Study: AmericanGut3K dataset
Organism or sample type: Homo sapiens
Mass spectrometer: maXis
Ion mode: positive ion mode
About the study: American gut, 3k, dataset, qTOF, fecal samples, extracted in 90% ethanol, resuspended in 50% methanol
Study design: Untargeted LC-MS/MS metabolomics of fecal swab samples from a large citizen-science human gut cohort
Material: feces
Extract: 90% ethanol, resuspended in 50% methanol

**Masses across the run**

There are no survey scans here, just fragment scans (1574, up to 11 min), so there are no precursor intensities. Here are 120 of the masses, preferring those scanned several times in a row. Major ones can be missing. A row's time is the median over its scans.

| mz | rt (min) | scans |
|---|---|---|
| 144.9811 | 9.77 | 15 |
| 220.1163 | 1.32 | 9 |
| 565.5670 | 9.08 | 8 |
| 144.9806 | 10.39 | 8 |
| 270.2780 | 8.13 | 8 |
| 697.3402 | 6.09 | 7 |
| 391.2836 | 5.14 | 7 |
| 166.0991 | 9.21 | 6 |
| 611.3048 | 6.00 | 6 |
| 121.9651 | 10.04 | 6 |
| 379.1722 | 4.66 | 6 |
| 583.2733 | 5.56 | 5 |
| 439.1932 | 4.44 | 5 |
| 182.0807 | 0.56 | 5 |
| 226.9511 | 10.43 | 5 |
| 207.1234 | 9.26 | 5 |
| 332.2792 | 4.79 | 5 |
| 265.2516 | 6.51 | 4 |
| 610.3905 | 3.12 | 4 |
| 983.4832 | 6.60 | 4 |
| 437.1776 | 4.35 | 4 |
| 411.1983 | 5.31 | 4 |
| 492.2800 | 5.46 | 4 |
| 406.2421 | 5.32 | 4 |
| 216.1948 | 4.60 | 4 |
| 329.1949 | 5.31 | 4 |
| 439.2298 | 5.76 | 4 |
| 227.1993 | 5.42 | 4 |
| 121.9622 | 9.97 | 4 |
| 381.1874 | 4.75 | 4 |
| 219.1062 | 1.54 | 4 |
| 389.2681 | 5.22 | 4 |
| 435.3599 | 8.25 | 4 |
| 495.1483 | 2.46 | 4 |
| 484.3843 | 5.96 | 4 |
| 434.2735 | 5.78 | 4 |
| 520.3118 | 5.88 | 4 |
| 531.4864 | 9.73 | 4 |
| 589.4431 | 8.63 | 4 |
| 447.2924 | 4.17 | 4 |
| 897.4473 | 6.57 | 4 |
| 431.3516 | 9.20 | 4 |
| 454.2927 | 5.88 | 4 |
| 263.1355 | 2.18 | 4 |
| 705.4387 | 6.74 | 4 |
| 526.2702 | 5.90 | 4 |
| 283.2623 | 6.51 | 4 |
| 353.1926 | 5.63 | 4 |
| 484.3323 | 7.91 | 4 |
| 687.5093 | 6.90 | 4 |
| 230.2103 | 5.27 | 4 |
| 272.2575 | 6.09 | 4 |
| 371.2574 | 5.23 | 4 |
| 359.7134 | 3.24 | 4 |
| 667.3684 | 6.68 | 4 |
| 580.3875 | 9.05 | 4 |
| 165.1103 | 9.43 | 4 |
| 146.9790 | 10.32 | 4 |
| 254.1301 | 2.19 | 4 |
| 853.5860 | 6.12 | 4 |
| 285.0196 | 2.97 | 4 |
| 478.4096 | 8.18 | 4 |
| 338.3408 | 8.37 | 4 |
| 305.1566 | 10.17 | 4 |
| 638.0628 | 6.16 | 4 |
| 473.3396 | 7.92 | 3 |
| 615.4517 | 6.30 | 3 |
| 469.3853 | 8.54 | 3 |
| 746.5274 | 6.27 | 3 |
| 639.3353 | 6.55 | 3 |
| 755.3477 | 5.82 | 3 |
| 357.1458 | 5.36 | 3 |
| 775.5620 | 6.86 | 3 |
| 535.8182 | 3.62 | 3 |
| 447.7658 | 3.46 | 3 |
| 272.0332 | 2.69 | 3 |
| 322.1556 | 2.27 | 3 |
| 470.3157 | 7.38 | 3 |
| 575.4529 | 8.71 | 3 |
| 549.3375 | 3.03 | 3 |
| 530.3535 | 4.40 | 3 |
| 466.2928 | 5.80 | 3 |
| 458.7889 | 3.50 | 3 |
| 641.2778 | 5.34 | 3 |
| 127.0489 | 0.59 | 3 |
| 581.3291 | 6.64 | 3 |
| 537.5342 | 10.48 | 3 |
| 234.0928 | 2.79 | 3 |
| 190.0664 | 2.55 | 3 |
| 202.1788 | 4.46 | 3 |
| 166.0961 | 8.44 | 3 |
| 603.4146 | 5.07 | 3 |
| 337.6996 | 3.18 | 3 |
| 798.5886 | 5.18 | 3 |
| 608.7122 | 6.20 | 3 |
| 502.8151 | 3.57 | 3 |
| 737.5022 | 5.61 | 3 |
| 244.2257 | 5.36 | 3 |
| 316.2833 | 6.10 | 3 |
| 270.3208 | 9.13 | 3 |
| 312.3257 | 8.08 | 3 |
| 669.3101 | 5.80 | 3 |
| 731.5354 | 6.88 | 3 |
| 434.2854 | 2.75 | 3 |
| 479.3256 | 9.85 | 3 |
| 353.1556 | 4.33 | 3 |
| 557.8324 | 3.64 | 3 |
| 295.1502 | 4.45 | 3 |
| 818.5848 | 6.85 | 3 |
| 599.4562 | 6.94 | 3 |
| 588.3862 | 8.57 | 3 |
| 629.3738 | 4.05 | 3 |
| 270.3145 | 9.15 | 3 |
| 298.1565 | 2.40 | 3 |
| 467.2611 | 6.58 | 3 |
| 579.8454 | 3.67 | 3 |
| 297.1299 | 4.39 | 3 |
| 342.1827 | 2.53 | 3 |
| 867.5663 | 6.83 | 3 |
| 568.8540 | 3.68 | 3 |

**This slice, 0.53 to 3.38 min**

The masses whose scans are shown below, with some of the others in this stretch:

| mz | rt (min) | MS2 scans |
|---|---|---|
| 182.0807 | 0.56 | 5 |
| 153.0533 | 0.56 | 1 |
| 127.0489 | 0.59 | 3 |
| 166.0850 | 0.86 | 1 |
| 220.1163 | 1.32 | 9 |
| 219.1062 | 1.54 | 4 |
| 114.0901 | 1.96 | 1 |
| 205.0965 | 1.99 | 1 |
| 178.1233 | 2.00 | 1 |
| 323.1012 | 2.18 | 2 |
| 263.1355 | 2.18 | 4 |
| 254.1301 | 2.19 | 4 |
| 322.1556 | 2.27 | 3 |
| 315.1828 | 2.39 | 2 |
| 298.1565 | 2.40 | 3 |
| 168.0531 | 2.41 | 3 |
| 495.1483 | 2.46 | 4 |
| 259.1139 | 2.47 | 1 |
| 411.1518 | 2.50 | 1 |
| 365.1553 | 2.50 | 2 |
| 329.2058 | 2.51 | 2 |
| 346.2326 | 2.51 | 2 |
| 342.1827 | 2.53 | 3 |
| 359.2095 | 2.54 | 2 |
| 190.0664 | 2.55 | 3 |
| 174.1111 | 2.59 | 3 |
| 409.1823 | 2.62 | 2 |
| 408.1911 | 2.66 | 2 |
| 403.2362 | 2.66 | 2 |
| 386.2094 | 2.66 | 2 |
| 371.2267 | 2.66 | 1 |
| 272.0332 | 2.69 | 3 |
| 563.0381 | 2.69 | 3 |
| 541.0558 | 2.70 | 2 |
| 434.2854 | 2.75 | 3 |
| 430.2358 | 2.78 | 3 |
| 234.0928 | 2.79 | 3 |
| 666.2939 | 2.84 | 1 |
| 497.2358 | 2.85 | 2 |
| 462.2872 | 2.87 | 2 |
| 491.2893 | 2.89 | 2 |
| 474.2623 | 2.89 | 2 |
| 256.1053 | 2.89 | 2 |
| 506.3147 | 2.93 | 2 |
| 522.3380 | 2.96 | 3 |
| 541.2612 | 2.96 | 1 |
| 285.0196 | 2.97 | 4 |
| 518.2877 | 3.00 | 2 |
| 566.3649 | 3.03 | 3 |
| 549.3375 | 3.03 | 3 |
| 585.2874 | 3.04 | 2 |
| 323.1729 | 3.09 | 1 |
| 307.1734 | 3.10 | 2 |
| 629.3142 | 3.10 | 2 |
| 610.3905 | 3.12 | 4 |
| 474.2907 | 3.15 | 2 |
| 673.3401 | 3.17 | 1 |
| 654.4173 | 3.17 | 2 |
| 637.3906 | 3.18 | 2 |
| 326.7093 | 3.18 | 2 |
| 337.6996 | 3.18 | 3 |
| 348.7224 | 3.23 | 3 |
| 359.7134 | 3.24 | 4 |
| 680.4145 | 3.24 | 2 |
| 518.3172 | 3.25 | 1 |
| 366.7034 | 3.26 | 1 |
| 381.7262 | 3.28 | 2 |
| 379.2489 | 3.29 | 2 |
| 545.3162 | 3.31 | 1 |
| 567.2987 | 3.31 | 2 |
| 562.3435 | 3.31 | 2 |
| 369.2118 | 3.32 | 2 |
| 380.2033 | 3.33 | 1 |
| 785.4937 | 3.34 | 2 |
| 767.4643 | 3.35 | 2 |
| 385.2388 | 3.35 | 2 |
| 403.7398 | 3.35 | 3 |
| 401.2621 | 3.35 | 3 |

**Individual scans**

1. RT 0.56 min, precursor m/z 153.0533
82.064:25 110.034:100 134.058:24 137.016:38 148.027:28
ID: By mass alone: 110.034 C4H4N3O+.

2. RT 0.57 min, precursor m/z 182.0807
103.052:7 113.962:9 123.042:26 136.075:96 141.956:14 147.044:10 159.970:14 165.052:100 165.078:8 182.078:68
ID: Ion formula C9H12NO3+; adduct and structure open. This scan alone may not settle the call.

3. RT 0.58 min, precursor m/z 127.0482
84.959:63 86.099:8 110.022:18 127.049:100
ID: Likely formula C5H6N2O2 ([M+H]+, ion C5H7N2O2+).

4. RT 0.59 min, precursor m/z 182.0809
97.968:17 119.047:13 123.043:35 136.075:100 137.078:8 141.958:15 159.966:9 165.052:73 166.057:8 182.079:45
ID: Tyrosine, NC(Cc1ccc(O)cc1)C(=O)O; C9H11NO3, [M+H]+. No standard was run. Likely class: Carboxylic acids and derivatives. This scan alone may not settle the call.
Ranked candidates for C9H11NO3 [M+H]+:
0.91 Tyrosine, NC(Cc1ccc(O)cc1)C(=O)O
0.09 not listed
Fragment ions:
182.079 = C9H12NO3+ (precursor)
136.075 = C8H10NO+ tyrosine immonium
123.043 = C7H7O2+

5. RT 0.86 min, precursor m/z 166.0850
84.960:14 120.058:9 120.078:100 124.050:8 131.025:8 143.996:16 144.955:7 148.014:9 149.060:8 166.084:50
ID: Ion formula probably C9H12NO2+. This scan alone may not settle the call.

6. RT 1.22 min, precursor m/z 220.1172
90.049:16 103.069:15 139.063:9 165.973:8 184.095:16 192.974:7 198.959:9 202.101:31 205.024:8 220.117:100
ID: Ion formula probably C9H18NO5+.

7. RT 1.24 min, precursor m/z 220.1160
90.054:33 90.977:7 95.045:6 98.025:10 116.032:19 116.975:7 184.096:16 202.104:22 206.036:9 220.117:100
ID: Mass differences fit H2O to 202.104. By mass alone: 90.054 C3H8NO2+.

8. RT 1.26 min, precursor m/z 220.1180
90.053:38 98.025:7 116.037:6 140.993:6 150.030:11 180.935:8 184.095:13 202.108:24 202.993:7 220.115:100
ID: Ion formula C9H18NO5+; adduct and structure open. This scan alone may not settle the call.

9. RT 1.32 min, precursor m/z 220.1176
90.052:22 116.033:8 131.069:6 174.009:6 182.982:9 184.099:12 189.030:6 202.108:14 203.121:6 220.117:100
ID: Ion formula C9H18NO5+; adduct and structure open.

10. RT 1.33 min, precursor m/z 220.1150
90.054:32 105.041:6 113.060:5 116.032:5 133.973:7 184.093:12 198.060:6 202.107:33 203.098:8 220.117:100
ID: Mass differences fit 2 H2O to 184.093.

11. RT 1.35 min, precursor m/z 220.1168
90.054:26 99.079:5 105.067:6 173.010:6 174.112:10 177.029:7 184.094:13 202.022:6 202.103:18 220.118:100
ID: Likely formula C9H17NO5 ([M+H]+, ion C9H18NO5+).

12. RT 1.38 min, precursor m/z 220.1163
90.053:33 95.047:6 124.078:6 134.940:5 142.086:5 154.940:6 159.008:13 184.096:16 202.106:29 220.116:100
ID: Ion formula C9H18NO5+; adduct and structure open. This scan alone may not settle the call.

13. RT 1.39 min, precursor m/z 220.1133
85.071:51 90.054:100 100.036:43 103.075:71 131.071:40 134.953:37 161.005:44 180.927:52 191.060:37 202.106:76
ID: By mass alone: 103.075 C5H11O2+.

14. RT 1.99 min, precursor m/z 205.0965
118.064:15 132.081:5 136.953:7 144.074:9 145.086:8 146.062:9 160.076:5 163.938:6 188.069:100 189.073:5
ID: Likely Tryptophan, NC(Cc1c[nH]c2ccccc12)C(=O)O (C11H12N2O2, [M+H]+). This scan alone may not settle the call.
Ranked candidates for C11H12N2O2 [M+H]+:
0.83 Tryptophan, NC(Cc1c[nH]c2ccccc12)C(=O)O
0.17 not listed
Fragment ions:
188.069 = C11H10NO2+
118.064 = C8H8N+ (*c1c[nH]c2ccccc12)

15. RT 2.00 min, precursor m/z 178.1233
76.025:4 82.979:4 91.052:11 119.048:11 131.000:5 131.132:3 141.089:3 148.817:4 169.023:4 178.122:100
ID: Ion formula C11H16NO+; adduct and structure open. This scan alone may not settle the call.

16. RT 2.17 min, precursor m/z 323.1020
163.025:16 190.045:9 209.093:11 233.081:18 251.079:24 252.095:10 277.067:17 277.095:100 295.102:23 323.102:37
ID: Ion formula probably C18H15N2O4+. This scan alone may not settle the call.
Fragment ions:
323.102 = C18H15N2O4+ (precursor)
277.095 = C17H13N2O2+
251.079 = C15H11N2O2+
209.093 = C15H13O+
163.025 = C8H5NO3+•

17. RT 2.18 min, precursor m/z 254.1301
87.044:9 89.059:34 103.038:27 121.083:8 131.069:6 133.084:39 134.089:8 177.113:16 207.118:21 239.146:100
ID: Unknown.

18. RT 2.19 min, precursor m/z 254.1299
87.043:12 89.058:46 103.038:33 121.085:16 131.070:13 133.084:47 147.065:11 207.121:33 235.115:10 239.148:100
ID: Not annotated.

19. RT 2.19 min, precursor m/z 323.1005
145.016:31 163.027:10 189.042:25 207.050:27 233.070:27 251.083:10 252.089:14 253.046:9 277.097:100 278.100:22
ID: Ion formula probably C18H15N2O4+. This scan alone may not settle the call.
Fragment ions:
277.097 = C17H13N2O2+
252.089 = C15H12N2O2+•
233.070 = C15H9N2O+
189.042 = C10H7NO3+•

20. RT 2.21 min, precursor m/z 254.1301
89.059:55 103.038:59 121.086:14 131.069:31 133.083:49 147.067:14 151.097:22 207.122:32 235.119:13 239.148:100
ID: No annotation.

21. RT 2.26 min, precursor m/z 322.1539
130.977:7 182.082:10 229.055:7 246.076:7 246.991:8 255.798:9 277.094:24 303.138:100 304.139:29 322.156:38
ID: Ion formula probably C19H20N3O2+. This scan alone may not settle the call.

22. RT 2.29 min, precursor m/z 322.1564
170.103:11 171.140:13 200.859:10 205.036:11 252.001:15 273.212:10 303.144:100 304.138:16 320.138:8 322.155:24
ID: Ion formula probably C19H20N3O2+. This scan alone may not settle the call.

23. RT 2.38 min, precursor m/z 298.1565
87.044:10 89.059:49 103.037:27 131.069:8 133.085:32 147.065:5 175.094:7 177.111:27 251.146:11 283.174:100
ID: By mass alone: 89.059 C4H9O2+, 87.044 C4H7O2+. Commonly read as 89.059 (polyethylene glycol unit), though other structures fit.

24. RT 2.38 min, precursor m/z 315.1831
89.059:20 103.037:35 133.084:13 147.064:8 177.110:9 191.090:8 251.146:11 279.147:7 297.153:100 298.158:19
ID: Likely magnesium adduct ion: MgC15H31O3S+.

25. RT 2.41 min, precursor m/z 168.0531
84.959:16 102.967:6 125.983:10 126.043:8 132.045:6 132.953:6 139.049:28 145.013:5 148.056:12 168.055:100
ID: By mass alone: 139.049 C6H7N2O2+.

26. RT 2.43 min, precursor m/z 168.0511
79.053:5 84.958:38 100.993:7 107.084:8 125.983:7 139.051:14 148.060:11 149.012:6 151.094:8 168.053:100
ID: Not annotated.

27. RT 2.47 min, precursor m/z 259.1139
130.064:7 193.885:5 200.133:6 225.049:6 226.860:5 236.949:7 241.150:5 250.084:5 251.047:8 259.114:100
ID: Ion formula probably C10H20NaO6+. This ion alone may not settle the call.

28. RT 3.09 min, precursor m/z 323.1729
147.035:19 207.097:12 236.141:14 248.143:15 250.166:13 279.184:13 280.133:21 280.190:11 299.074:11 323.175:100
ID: Ion formula probably C20H23N2O2+. This scan alone may not settle the call.

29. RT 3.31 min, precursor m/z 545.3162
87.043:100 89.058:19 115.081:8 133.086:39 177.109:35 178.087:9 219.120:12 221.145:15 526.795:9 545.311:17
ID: Ion formula probably C24H49O13+.
Fragment ions:
545.311 = C24H49O13+ (precursor)
133.086 = C6H13O3+
87.043 = C4H7O2+

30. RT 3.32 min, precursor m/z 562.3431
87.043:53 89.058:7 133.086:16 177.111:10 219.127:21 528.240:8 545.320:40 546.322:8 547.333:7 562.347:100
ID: By mass alone: 89.058 C4H9O2+, 87.043 C4H7O2+.

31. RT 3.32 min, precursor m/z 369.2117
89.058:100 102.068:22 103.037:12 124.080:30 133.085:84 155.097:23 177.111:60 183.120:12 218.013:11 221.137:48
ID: Likely magnesium adduct ion: MgC15H36NO5Cl+.

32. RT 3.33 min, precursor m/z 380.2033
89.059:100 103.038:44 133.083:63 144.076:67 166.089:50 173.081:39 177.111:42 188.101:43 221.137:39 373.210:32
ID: By mass alone: 103.038 C4H7O3+, 89.059 C4H9O2+. Commonly read as 89.059 (polyethylene glycol unit), though other structures fit.

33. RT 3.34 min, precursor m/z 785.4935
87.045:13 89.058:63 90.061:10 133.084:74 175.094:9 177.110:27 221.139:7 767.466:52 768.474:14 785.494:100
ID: Likely HO-PEG17-OH, OCCOCCOCCOCCOCCOCCOCCOCCOCCOCCOCCOCCOCCOCCOCCOCCOCCO (C34H70O18, [M+NH4]+). What was isolated is the M+1 isotope of that ion.

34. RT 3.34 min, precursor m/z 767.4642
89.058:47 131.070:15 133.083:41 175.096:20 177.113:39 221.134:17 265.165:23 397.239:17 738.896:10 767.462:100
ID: Ion formula probably C34H71O18+.

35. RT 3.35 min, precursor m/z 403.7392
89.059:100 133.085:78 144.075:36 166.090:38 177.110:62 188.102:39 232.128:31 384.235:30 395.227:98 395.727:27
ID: By mass alone: 144.075 C5H10N3O2+, 89.059 C4H9O2+. Commonly read as 89.059 (polyethylene glycol unit), though other structures fit.

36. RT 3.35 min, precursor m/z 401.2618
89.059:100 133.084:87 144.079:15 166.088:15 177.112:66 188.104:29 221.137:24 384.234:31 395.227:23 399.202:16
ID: Mass differences fit NH3 to 384.234. By mass alone: 89.059 C4H9O2+. Commonly read as 89.059 (polyethylene glycol unit), though other structures fit.

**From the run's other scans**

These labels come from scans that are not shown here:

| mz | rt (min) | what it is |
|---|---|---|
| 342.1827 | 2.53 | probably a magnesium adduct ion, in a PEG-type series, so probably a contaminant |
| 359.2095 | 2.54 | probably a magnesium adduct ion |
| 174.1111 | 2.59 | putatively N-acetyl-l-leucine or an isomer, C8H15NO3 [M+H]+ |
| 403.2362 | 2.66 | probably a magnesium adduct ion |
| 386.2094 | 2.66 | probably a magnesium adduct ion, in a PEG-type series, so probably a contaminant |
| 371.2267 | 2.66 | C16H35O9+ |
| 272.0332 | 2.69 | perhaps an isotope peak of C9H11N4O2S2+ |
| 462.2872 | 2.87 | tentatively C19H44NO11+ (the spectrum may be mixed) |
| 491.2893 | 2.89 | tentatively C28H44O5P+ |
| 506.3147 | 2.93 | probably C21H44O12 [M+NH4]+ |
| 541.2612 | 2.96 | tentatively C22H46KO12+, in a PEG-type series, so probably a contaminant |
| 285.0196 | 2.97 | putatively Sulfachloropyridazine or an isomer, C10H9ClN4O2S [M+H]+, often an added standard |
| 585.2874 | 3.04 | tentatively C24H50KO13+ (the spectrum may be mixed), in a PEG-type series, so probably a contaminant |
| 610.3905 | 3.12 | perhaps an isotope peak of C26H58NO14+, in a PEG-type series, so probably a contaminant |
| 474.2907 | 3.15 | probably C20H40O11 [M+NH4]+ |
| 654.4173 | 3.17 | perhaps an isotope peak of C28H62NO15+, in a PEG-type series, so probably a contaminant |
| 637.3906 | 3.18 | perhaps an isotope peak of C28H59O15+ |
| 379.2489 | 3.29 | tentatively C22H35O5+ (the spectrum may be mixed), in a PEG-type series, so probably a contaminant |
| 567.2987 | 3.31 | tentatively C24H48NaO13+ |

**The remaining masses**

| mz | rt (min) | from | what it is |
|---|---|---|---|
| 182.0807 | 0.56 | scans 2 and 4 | likely Tyrosine, C9H11NO3 [M+H]+ |
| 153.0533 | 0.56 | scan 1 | unknown |
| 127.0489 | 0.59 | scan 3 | probably C5H6N2O2 [M+H]+ |
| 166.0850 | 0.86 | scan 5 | tentatively C9H12NO2+ |
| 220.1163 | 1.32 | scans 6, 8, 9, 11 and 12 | probably C9H17NO5 [M+H]+ |
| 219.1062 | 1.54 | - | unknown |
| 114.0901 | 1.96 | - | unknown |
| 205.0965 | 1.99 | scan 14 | likely Tryptophan, C11H12N2O2 [M+H]+ |
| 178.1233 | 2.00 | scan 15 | probably C11H16NO+ |
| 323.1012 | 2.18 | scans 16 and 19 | tentatively C18H15N2O4+ |
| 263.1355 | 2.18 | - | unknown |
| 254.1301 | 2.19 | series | likely an ethoxylated polymer, in a series 44.026 Da apart in neutral mass |
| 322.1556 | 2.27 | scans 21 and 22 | tentatively C19H20N3O2+ |
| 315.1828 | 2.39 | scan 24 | probably a magnesium adduct ion |
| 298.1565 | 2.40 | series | likely an ethoxylated polymer, in a series 44.026 Da apart in neutral mass |
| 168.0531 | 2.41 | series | likely an ethoxylated polymer, in a series 44.026 Da apart in neutral mass |
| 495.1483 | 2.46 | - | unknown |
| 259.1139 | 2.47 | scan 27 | tentatively C10H20NaO6+ |
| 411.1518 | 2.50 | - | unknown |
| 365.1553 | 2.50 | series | likely an ethoxylated polymer, in a series 44.026 Da apart in neutral mass |
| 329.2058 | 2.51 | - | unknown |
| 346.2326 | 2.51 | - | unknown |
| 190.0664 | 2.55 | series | likely an ethoxylated polymer, in a series 44.026 Da apart in neutral mass |
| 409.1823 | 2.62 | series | likely an ethoxylated polymer, in a series 44.026 Da apart in neutral mass |
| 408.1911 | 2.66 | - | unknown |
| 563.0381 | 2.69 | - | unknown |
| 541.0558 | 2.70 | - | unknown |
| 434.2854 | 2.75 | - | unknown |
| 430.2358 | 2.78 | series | likely an ethoxylated polymer, in a series 44.026 Da apart in neutral mass |
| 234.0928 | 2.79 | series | likely an ethoxylated polymer, in a series 44.026 Da apart in neutral mass |
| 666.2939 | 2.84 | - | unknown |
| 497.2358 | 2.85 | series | likely an ethoxylated polymer, in a series 44.026 Da apart in neutral mass |
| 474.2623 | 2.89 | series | likely an ethoxylated polymer, in a series 44.026 Da apart in neutral mass |
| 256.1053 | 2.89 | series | likely an ethoxylated polymer, in a series 44.026 Da apart in neutral mass |
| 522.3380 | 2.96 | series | likely an ethoxylated polymer, in a series 44.026 Da apart in neutral mass |
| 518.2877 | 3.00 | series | likely an ethoxylated polymer, in a series 44.026 Da apart in neutral mass |
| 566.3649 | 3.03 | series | likely an ethoxylated polymer, in a series 44.026 Da apart in neutral mass |
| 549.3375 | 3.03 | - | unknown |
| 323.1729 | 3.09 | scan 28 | tentatively C20H23N2O2+ |
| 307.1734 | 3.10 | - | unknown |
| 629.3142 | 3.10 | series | likely an ethoxylated polymer, in a series 44.026 Da apart in neutral mass |
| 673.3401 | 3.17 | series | likely an ethoxylated polymer, in a series 44.026 Da apart in neutral mass |
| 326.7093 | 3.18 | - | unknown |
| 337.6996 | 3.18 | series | likely an ethoxylated polymer, in a series 44.026 Da apart in neutral mass |
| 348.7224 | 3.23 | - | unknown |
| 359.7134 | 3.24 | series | likely an ethoxylated polymer, in a series 44.026 Da apart in neutral mass |
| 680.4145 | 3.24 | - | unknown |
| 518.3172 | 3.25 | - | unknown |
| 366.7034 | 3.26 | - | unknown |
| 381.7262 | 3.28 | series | likely an ethoxylated polymer, in a series 44.026 Da apart in neutral mass |
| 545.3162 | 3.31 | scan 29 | tentatively C24H49O13+ |
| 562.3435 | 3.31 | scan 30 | unknown |
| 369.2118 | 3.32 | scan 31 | probably a magnesium adduct ion, in a PEG-type series, so probably a contaminant |
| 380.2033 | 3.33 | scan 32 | unknown |
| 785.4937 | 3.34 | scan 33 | perhaps an isotope peak of C34H74NO18+ |
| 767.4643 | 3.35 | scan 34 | tentatively C34H71O18+ |
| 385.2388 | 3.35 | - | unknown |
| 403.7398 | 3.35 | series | likely an ethoxylated polymer, in a series 44.026 Da apart in neutral mass |
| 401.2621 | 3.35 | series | likely an ethoxylated polymer, in a series 44.026 Da apart in neutral mass |